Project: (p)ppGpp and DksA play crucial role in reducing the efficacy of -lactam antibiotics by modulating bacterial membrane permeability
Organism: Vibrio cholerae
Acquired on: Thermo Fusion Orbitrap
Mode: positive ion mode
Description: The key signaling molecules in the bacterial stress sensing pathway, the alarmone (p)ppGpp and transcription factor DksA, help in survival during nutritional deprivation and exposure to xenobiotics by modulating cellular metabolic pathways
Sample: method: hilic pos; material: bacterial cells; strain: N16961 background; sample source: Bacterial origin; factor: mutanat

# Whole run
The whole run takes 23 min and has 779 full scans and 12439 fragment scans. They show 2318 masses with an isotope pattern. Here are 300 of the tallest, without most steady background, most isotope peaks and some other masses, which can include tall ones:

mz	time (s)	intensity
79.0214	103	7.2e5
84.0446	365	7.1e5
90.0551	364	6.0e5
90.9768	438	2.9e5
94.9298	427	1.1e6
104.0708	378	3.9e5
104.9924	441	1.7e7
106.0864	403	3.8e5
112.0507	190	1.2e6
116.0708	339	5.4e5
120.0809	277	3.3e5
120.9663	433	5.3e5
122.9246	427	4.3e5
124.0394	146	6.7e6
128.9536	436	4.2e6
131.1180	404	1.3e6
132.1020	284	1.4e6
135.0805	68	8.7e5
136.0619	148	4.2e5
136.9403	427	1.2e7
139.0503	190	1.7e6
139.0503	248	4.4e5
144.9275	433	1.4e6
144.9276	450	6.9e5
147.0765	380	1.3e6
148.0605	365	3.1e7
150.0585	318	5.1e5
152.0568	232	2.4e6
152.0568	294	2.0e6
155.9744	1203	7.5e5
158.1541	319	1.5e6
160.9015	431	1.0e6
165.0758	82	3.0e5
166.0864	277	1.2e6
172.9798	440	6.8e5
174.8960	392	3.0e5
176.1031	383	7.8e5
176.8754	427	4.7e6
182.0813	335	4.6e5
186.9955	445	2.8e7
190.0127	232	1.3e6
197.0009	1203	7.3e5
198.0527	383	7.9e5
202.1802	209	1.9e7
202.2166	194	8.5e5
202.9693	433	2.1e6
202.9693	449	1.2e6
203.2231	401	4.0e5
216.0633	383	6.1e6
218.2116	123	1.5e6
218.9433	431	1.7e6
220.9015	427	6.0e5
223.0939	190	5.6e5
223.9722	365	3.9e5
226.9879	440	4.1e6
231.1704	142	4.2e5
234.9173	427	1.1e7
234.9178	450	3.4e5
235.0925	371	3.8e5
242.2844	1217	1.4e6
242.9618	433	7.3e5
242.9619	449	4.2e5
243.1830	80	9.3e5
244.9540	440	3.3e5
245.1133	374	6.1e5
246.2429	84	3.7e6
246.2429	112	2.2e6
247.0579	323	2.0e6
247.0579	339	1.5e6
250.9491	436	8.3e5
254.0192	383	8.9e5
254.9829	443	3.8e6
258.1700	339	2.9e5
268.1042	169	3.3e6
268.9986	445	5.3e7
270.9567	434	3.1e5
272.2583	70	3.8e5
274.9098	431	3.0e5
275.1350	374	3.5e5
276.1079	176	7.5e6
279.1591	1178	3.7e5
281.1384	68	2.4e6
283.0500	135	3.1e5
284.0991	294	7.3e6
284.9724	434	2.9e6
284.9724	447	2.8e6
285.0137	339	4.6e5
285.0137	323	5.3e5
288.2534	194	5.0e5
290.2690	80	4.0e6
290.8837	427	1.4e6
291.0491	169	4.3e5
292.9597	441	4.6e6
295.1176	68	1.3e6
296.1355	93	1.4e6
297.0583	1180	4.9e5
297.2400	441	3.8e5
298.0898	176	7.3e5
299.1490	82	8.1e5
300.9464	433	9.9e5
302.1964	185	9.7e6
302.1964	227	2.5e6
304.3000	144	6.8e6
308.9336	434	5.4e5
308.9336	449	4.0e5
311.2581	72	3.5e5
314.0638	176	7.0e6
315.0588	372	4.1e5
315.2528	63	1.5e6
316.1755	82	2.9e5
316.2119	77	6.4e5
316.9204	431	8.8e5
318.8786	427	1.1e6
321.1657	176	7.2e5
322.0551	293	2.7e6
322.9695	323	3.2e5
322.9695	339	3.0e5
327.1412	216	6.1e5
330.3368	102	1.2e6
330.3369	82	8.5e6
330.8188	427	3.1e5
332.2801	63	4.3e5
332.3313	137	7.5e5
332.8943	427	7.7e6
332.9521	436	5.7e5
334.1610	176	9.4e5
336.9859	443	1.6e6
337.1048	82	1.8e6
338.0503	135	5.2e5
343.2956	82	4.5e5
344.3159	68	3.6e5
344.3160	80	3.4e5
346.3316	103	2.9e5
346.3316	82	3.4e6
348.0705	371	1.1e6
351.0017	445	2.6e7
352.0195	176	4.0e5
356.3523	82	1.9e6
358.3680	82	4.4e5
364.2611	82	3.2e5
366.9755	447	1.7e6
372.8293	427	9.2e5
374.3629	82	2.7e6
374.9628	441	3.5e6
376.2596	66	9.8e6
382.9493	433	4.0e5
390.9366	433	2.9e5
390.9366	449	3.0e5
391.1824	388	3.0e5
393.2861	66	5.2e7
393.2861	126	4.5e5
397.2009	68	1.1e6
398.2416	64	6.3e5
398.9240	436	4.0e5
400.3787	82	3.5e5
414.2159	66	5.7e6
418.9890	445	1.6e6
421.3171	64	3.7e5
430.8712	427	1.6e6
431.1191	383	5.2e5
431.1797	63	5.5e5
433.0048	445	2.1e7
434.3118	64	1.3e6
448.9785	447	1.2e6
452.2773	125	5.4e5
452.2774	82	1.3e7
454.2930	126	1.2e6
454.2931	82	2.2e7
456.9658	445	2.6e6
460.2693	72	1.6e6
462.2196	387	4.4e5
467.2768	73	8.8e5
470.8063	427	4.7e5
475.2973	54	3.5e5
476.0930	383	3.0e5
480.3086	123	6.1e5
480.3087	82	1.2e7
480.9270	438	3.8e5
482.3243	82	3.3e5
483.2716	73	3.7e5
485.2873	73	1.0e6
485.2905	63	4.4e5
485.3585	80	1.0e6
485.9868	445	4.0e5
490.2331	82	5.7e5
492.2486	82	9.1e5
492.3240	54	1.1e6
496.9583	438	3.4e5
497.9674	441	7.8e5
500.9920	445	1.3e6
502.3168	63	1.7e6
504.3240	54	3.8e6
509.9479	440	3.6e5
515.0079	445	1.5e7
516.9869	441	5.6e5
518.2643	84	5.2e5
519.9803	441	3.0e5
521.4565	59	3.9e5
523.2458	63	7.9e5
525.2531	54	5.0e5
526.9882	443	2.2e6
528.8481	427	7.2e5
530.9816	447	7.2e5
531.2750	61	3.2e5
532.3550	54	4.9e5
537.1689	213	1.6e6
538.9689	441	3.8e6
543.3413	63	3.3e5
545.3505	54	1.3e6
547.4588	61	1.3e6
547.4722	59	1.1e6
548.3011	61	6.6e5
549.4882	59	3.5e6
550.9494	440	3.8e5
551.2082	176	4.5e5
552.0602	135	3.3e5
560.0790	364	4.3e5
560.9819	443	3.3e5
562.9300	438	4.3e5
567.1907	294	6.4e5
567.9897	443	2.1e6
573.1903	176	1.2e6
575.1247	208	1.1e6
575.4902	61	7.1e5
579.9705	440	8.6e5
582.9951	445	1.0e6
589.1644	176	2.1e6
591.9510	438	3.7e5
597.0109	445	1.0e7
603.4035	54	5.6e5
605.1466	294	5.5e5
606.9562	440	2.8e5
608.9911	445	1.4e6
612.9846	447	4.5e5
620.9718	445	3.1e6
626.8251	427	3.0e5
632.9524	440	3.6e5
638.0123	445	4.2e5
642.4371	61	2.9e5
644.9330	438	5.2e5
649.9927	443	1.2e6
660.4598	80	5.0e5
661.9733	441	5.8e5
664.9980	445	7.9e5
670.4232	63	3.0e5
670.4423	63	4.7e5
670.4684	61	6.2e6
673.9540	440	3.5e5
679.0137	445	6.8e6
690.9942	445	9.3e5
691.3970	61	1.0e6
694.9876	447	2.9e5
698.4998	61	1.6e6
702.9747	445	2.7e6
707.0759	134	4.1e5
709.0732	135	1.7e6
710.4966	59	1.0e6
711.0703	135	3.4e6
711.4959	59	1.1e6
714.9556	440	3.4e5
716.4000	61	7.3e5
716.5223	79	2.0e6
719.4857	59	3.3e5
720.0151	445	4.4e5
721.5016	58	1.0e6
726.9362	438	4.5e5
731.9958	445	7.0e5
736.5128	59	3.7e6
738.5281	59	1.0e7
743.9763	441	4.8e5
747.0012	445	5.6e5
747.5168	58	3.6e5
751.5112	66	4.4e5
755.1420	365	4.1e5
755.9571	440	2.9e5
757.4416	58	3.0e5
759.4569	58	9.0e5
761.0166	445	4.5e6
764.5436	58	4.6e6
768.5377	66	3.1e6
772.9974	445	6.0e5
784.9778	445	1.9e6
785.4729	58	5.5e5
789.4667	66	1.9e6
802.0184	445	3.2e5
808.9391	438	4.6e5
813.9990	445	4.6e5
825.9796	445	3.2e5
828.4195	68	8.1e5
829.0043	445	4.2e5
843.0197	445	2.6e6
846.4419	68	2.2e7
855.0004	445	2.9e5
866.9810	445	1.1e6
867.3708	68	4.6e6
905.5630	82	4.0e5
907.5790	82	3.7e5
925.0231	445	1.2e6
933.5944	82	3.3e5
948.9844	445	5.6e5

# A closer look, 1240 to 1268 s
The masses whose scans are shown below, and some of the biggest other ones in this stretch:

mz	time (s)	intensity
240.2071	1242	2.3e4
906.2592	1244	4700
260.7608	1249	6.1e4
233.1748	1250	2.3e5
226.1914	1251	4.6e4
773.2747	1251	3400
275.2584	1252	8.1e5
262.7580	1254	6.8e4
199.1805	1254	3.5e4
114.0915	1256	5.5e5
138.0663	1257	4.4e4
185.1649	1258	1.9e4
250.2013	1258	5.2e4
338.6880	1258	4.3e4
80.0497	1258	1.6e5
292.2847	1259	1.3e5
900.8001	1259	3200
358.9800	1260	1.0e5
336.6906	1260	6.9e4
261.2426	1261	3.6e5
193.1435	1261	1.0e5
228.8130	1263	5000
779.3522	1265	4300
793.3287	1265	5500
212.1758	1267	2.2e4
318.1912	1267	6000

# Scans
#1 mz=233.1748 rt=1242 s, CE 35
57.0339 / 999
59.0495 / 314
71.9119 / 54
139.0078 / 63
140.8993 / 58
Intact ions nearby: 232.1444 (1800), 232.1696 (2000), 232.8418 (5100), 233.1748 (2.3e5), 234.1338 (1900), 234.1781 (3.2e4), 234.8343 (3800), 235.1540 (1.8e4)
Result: The ion is C12H25O4+. (p = 0.93).
Chance of each structure:
  CC=COC(C)COCC(C)OCC(C)O as [M+H]+ (in silico) 7%
  Tetrapropylene glycol, CC(O)COC(C)COC(C)COC(C)CO as [M+H-H2O]+ 5%
  3-[3-(3-prop-2-enoxypropoxy)propoxy]propan-1-ol, C=CCOCCCOCCCOCCCO as [M+H]+ 4%
  none of these 84%
Annotated peaks:
  59.0495 = C3H7O+
  57.0339 = C3H5O+

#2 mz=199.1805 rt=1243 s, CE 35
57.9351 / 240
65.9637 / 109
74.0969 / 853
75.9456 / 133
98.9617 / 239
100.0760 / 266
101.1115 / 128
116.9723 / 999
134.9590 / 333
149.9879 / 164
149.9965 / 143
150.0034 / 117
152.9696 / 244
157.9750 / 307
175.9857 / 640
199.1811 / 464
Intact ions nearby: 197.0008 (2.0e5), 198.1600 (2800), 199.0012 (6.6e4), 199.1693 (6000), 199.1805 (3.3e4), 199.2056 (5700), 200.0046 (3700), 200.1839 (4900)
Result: The ion is C11H23N2O+. A better scan would help confirm this. Some main peaks are unassigned, so the spectrum may be mixed. The spectrum may be mixed.

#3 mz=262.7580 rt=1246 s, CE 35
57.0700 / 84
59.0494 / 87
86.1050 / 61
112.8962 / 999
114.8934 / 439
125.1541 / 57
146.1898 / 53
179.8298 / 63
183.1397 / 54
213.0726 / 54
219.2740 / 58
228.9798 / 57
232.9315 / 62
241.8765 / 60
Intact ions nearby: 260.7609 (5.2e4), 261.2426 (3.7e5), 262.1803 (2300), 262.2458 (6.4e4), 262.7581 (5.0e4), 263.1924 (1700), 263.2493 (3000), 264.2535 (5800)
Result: Likely inorganic or metal-containing ion. A better scan would help confirm this. (p = 0.78) The spectrum may be mixed.

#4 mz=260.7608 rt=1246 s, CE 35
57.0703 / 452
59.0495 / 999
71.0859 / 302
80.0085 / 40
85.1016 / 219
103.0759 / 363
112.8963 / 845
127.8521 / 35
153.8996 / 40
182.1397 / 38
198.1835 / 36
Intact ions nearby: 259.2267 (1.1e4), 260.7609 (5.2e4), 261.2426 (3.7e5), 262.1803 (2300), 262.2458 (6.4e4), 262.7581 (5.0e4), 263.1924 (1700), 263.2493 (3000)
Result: Formula: undetermined. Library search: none. The spectrum may be mixed.

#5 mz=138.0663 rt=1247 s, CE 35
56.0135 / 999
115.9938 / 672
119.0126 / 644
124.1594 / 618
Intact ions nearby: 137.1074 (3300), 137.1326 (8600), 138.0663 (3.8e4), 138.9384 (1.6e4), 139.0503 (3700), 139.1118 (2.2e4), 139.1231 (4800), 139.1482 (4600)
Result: Likely formula C6H7N3O ([M+H]+, ion C6H8N3O+). Some main peaks are unassigned, so the spectrum may be mixed.

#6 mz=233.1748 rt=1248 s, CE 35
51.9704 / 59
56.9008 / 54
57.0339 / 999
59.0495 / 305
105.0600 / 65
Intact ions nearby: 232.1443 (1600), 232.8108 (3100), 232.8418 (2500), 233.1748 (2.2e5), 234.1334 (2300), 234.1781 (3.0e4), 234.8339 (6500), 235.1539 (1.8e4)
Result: The ion is C12H25O4+. (p = 0.97).
Chance of each structure:
  CC=COC(C)COCC(C)OCC(C)O as [M+H]+ (in silico) 7%
  Tetrapropylene glycol, CC(O)COC(C)COC(C)COC(C)CO as [M+H-H2O]+ 5%
  none of these 88%
Annotated peaks:
  59.0495 = C3H7O+
  57.0339 = C3H5O+

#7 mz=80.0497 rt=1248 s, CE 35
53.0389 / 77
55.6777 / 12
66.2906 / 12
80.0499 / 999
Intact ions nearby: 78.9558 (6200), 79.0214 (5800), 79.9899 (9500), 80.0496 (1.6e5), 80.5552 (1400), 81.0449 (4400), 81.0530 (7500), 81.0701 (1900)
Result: The ion is C5H6N+. A better scan would help confirm this. (p = 0.97).
Annotated peaks:
  80.0499 = C5H6N+ (precursor)
  53.0389 = C4H5+ loss of HCN

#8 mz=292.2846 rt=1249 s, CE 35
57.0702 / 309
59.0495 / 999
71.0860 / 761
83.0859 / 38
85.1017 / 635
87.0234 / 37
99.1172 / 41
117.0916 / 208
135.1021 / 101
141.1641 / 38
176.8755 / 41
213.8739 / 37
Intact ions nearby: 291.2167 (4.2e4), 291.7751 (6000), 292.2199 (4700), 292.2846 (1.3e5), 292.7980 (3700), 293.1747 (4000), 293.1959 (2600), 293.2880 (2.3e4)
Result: Likely formula C16H34O3 ([M+NH4]+, ion C16H38NO3+). (p = 0.95).
Annotated peaks:
  135.1021 = C6H15O3+
  117.0916 = C6H13O2+
  99.1172 = C7H15+
  85.1017 = C6H13+
  71.0860 = C5H11+
  59.0495 = C3H7O+
  57.0702 = C4H9+

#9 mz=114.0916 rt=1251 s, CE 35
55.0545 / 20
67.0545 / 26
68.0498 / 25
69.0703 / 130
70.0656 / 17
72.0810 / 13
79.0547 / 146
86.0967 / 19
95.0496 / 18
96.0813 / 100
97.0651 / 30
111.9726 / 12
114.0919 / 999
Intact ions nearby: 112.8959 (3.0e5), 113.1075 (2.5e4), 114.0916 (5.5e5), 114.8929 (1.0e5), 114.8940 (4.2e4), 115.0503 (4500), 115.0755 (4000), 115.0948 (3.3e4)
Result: The ion is C6H12NO+. (p = 1.00).
Annotated peaks:
  114.0919 = C6H12NO+ (precursor)
  97.0651 = C6H9O+ loss of NH3
  96.0813 = C6H10N+ loss of H2O
  86.0967 = C5H12N+ loss of CO
  79.0547 = C6H7+ loss of H2O + NH3
  72.0810 = C4H10N+ loss of C2H2O
  70.0656 = C4H8N+ loss of C2H4O
  69.0703 = C5H9+ loss of CH3NO
  68.0498 = C4H6N+ loss of C2H6O
  67.0545 = C5H7+ loss of CH5NO
  55.0545 = C4H7+ loss of C2H5NO

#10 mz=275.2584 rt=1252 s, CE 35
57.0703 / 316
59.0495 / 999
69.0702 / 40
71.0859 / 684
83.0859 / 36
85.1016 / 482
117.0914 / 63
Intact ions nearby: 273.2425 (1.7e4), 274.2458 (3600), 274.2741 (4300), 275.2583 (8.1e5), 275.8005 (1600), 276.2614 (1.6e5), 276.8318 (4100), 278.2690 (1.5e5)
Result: Likely formula C16H34O3 ([M+H]+, ion C16H35O3+). (p = 0.99).
Chance of each structure for C16H34O3 [M+H]+:
  1-(1-decoxypropan-2-yloxy)propan-2-ol, CCCCCCCCCCOCC(C)OCC(C)O 11%
  CC(C)CCCC(C)CCOCC(C)OCC(C)O (in silico) 8%
  none of these 81%
Annotated peaks:
  117.0914 = C6H13O2+
  85.1016 = C6H13+
  71.0859 = C5H11+
  59.0495 = C3H7O+
  57.0703 = C4H9+

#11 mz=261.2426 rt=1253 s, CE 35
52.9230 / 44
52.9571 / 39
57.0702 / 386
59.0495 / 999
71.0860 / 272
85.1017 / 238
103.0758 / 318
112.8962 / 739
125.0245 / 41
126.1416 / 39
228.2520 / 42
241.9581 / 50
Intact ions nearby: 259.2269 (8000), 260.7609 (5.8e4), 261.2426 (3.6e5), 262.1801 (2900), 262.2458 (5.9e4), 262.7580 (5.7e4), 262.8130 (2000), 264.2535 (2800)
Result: Likely formula C15H32O3 ([M+H]+, ion C15H33O3+). (p = 0.96). Likely class: Organooxygen compounds.
Chance of each structure for C15H32O3 [M+H]+:
  1-[2-(2-methoxyethoxy)ethoxy]decane, CCCCCCCCCCOCCOCCOC 45%
  none of these 55%
Annotated peaks:
  103.0758 = C5H11O2+
  85.1017 = C6H13+
  71.0860 = C5H11+
  59.0495 = C3H7O+
  57.0702 = C4H9+

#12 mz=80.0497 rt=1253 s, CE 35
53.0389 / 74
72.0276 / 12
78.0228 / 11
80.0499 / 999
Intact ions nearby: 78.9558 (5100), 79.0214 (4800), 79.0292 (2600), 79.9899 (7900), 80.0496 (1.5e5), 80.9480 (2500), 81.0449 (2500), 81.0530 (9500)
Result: The ion is C5H6N+. (p = 0.95).
Annotated peaks:
  80.0499 = C5H6N+ (precursor)
  53.0389 = C4H5+ loss of HCN

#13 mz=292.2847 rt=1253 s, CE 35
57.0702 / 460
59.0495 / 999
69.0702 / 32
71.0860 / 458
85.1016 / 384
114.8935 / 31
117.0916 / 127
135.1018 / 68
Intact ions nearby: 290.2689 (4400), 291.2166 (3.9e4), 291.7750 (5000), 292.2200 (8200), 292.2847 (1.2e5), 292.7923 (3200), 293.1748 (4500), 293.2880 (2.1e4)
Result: Likely formula C16H34O3 ([M+NH4]+, ion C16H38NO3+). (p = 0.95).
Annotated peaks:
  135.1018 = C6H15O3+
  117.0916 = C6H13O2+
  85.1016 = C6H13+
  71.0860 = C5H11+
  59.0495 = C3H7O+
  57.0702 = C4H9+

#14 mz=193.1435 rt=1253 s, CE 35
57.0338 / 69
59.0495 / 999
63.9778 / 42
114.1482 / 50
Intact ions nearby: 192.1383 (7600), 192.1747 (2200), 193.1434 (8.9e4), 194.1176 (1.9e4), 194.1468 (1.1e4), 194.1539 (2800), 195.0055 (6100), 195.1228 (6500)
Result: The ion is C9H21O4+. (p = 0.99).
Annotated peaks:
  59.0495 = C3H7O+
  57.0338 = C3H5O+

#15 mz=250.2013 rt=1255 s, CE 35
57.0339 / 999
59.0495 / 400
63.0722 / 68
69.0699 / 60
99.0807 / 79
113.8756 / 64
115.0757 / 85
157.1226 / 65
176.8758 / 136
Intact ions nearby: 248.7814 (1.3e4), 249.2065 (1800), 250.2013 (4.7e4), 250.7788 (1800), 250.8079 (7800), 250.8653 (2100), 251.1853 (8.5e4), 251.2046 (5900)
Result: Ion formula probably C12H28NO4+. (p = 0.67).
Annotated peaks:
  157.1226 = C9H17O2+
  115.0757 = C6H11O2+
  99.0807 = C6H11O+
  69.0699 = C5H9+
  59.0495 = C3H7O+
  57.0339 = C3H5O+

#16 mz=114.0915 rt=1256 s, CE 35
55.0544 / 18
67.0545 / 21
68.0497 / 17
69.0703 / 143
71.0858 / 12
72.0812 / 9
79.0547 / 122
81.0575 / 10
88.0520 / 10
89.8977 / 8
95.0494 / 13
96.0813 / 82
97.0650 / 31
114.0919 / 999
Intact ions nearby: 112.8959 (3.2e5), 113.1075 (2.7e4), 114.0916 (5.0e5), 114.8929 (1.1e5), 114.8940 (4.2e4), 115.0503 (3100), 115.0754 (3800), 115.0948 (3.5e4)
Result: The ion is C6H12NO+. (p = 1.00).
Annotated peaks:
  114.0919 = C6H12NO+ (precursor)
  97.0650 = C6H9O+ loss of NH3
  96.0813 = C6H10N+ loss of H2O
  79.0547 = C6H7+ loss of H2O + NH3
  72.0812 = C4H10N+ loss of C2H2O
  71.0858 = C5H11+ loss of HNCO
  69.0703 = C5H9+ loss of CH3NO
  68.0497 = C4H6N+ loss of C2H6O
  67.0545 = C5H7+ loss of CH5NO
  55.0544 = C4H7+ loss of C2H5NO

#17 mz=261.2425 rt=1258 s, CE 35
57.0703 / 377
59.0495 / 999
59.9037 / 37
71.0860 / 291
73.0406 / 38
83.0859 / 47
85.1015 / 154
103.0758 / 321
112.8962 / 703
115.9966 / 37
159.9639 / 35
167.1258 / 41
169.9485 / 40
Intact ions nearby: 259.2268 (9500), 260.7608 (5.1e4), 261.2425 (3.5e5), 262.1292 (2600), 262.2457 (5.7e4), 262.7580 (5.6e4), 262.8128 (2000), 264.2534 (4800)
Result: Likely formula C15H32O3 ([M+H]+, ion C15H33O3+). (p = 0.96). Likely class: Organooxygen compounds.
Chance of each structure for C15H32O3 [M+H]+:
  1-[2-(2-methoxyethoxy)ethoxy]decane, CCCCCCCCCCOCCOCCOC 45%
  none of these 55%
Annotated peaks:
  103.0758 = C5H11O2+
  85.1015 = C6H13+
  83.0859 = C6H11+
  71.0860 = C5H11+
  59.0495 = C3H7O+
  57.0703 = C4H9+

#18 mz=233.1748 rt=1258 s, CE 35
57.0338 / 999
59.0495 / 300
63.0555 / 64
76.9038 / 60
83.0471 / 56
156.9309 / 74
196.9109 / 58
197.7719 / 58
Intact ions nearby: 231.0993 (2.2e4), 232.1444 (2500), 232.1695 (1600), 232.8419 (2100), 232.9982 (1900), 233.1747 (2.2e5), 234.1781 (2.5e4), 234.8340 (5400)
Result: The ion is C12H25O4+. (p = 0.91).
Annotated peaks:
  59.0495 = C3H7O+
  57.0338 = C3H5O+

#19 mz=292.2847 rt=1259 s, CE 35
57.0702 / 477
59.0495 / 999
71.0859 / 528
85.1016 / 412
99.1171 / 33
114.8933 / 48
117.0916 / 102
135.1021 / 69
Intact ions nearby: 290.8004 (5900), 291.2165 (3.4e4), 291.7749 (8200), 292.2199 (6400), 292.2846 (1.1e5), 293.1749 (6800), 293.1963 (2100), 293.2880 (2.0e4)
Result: Likely formula C16H34O3 ([M+NH4]+, ion C16H38NO3+). (p = 0.95).
Annotated peaks:
  135.1021 = C6H15O3+
  117.0916 = C6H13O2+
  85.1016 = C6H13+
  71.0859 = C5H11+
  59.0495 = C3H7O+
  57.0702 = C4H9+

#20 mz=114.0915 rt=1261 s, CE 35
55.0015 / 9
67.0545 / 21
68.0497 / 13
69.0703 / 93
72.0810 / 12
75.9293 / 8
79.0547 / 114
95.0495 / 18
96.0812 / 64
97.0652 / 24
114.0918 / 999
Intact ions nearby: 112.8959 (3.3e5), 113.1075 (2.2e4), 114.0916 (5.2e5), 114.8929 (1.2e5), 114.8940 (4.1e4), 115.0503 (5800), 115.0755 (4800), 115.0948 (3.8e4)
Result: The ion is C6H12NO+. (p = 1.00).
Annotated peaks:
  114.0918 = C6H12NO+ (precursor)
  97.0652 = C6H9O+ loss of NH3
  96.0812 = C6H10N+ loss of H2O
  79.0547 = C6H7+ loss of H2O + NH3
  72.0810 = C4H10N+ loss of C2H2O
  69.0703 = C5H9+ loss of CH3NO
  68.0497 = C4H6N+ loss of C2H6O
  67.0545 = C5H7+ loss of CH5NO

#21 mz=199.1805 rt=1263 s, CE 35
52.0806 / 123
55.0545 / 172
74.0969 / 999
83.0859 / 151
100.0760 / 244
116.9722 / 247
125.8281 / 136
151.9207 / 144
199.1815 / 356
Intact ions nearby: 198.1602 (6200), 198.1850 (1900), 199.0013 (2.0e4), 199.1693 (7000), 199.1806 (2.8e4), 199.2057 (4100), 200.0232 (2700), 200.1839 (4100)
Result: Likely formula C11H22N2O ([M+H]+, ion C11H23N2O+). (p = 0.91). Likely class: Organic carbonic acids and derivatives.
Chance of each structure for C11H22N2O [M+H]+:
  3-cyclohexyl-1,1-diethylurea, CCN(CC)C(=O)NC1CCCCC1 20%
  none of these 80%
Annotated peaks:
  199.1815 = C11H23N2O+ (precursor)
  100.0760 = C5H10NO+ loss of C6H13N
  83.0859 = C6H11+
  74.0969 = C4H12N+
  55.0545 = C4H7+

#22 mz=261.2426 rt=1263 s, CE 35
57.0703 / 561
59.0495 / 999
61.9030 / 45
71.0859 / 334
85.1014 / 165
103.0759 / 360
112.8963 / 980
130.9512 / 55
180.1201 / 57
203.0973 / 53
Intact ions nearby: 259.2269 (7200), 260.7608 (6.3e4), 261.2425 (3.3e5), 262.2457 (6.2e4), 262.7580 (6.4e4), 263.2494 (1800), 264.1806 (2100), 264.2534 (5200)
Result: Likely formula C15H32O3 ([M+H]+, ion C15H33O3+). (p = 0.96). Likely class: Organooxygen compounds.
Chance of each structure for C15H32O3 [M+H]+:
  1-[2-(2-methoxyethoxy)ethoxy]decane, CCCCCCCCCCOCCOCCOC 45%
  none of these 55%
Annotated peaks:
  103.0759 = C5H11O2+
  85.1014 = C6H13+
  71.0859 = C5H11+
  59.0495 = C3H7O+
  57.0703 = C4H9+

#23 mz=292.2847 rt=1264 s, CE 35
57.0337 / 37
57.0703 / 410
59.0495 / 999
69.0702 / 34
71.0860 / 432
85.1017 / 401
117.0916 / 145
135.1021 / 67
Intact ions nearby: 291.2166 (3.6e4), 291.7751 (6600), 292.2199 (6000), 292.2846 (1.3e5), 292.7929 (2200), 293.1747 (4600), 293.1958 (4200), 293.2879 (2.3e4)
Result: Likely formula C16H34O3 ([M+NH4]+, ion C16H38NO3+). (p = 0.95).
Annotated peaks:
  135.1021 = C6H15O3+
  117.0916 = C6H13O2+
  85.1017 = C6H13+
  71.0860 = C5H11+
  59.0495 = C3H7O+
  57.0703 = C4H9+

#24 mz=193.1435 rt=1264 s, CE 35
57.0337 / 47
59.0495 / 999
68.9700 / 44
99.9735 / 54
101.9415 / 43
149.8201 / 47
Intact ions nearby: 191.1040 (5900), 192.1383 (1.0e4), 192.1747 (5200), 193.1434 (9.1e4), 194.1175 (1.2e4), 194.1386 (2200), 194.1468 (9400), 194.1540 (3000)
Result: Likely formula C9H20O4 ([M+H]+, ion C9H21O4+). (p = 0.97). Likely class: Organooxygen compounds.
Chance of each structure for C9H20O4 [M+H]+:
  2-[2-(2-hydroxypropoxy)propoxy]propan-1-ol, CC(O)COC(C)COC(C)CO 19%
  1-[2-(2-hydroxypropoxy)propoxy]propan-2-ol, CC(O)COCC(C)OCC(C)O 10%
  3-[3-(3-hydroxypropoxy)propoxy]propan-1-ol, OCCCOCCCOCCCO 7%
  none of these 64%
Annotated peaks:
  59.0495 = C3H7O+
  57.0337 = C3H5O+

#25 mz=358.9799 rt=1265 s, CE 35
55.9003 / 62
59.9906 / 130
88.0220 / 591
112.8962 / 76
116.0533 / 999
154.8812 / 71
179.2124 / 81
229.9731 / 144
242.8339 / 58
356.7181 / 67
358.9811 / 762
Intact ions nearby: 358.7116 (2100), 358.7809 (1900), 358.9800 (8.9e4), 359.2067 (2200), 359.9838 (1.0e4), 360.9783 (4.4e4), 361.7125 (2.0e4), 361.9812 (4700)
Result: Likely aluminium adduct ion: AlC15H8O7S+. (p = 0.62)

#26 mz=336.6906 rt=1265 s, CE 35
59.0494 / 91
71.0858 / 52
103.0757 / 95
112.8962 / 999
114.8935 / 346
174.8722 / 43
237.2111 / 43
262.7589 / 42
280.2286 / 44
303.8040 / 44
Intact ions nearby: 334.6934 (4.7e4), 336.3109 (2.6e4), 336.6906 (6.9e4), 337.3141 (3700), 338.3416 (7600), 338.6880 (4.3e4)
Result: Likely inorganic or metal-containing ion. (p = 0.80)

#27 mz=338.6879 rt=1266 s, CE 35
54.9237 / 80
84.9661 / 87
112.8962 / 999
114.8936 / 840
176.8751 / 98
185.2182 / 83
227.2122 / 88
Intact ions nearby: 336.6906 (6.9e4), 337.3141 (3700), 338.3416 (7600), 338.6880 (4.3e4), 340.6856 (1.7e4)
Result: Likely inorganic or metal-containing ion. A better scan would help confirm this. (p = 0.78)

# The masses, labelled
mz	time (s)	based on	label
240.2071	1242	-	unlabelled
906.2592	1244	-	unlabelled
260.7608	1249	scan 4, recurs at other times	unlabelled (perhaps background, or a peak's tail)
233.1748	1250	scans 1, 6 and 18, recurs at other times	C12H25O4+ (perhaps background, or a peak's tail)
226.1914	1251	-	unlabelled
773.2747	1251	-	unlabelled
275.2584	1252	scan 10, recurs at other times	probably C16H34O3 [M+H]+ (perhaps background, or a peak's tail)
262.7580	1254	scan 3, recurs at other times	probably an inorganic or metal-containing ion (perhaps background, or a peak's tail)
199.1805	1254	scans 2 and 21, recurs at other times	probably C11H22N2O [M+H]+ (perhaps background, or a peak's tail)
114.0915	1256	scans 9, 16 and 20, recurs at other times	C6H12NO+ (perhaps background, or a peak's tail)
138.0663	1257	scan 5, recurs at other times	probably C6H7N3O [M+H]+ (the spectrum may be mixed) (perhaps background, or a peak's tail)
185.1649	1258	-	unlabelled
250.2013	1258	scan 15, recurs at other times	tentatively C12H28NO4+ (perhaps background, or a peak's tail)
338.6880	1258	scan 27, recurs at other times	probably an inorganic or metal-containing ion (perhaps background, or a peak's tail)
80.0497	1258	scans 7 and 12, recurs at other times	probably C5H6N+ (perhaps background, or a peak's tail)
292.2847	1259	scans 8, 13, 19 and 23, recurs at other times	probably C16H34O3 [M+NH4]+ (perhaps background, or a peak's tail)
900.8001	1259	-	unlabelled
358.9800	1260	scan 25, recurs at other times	probably an aluminium adduct ion (perhaps background, or a peak's tail)
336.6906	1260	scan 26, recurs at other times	probably an inorganic or metal-containing ion (perhaps background, or a peak's tail)
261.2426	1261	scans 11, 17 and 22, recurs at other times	probably C15H32O3 [M+H]+ (perhaps background, or a peak's tail)
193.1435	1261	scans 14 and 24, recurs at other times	probably C9H20O4 [M+H]+ (perhaps background, or a peak's tail)
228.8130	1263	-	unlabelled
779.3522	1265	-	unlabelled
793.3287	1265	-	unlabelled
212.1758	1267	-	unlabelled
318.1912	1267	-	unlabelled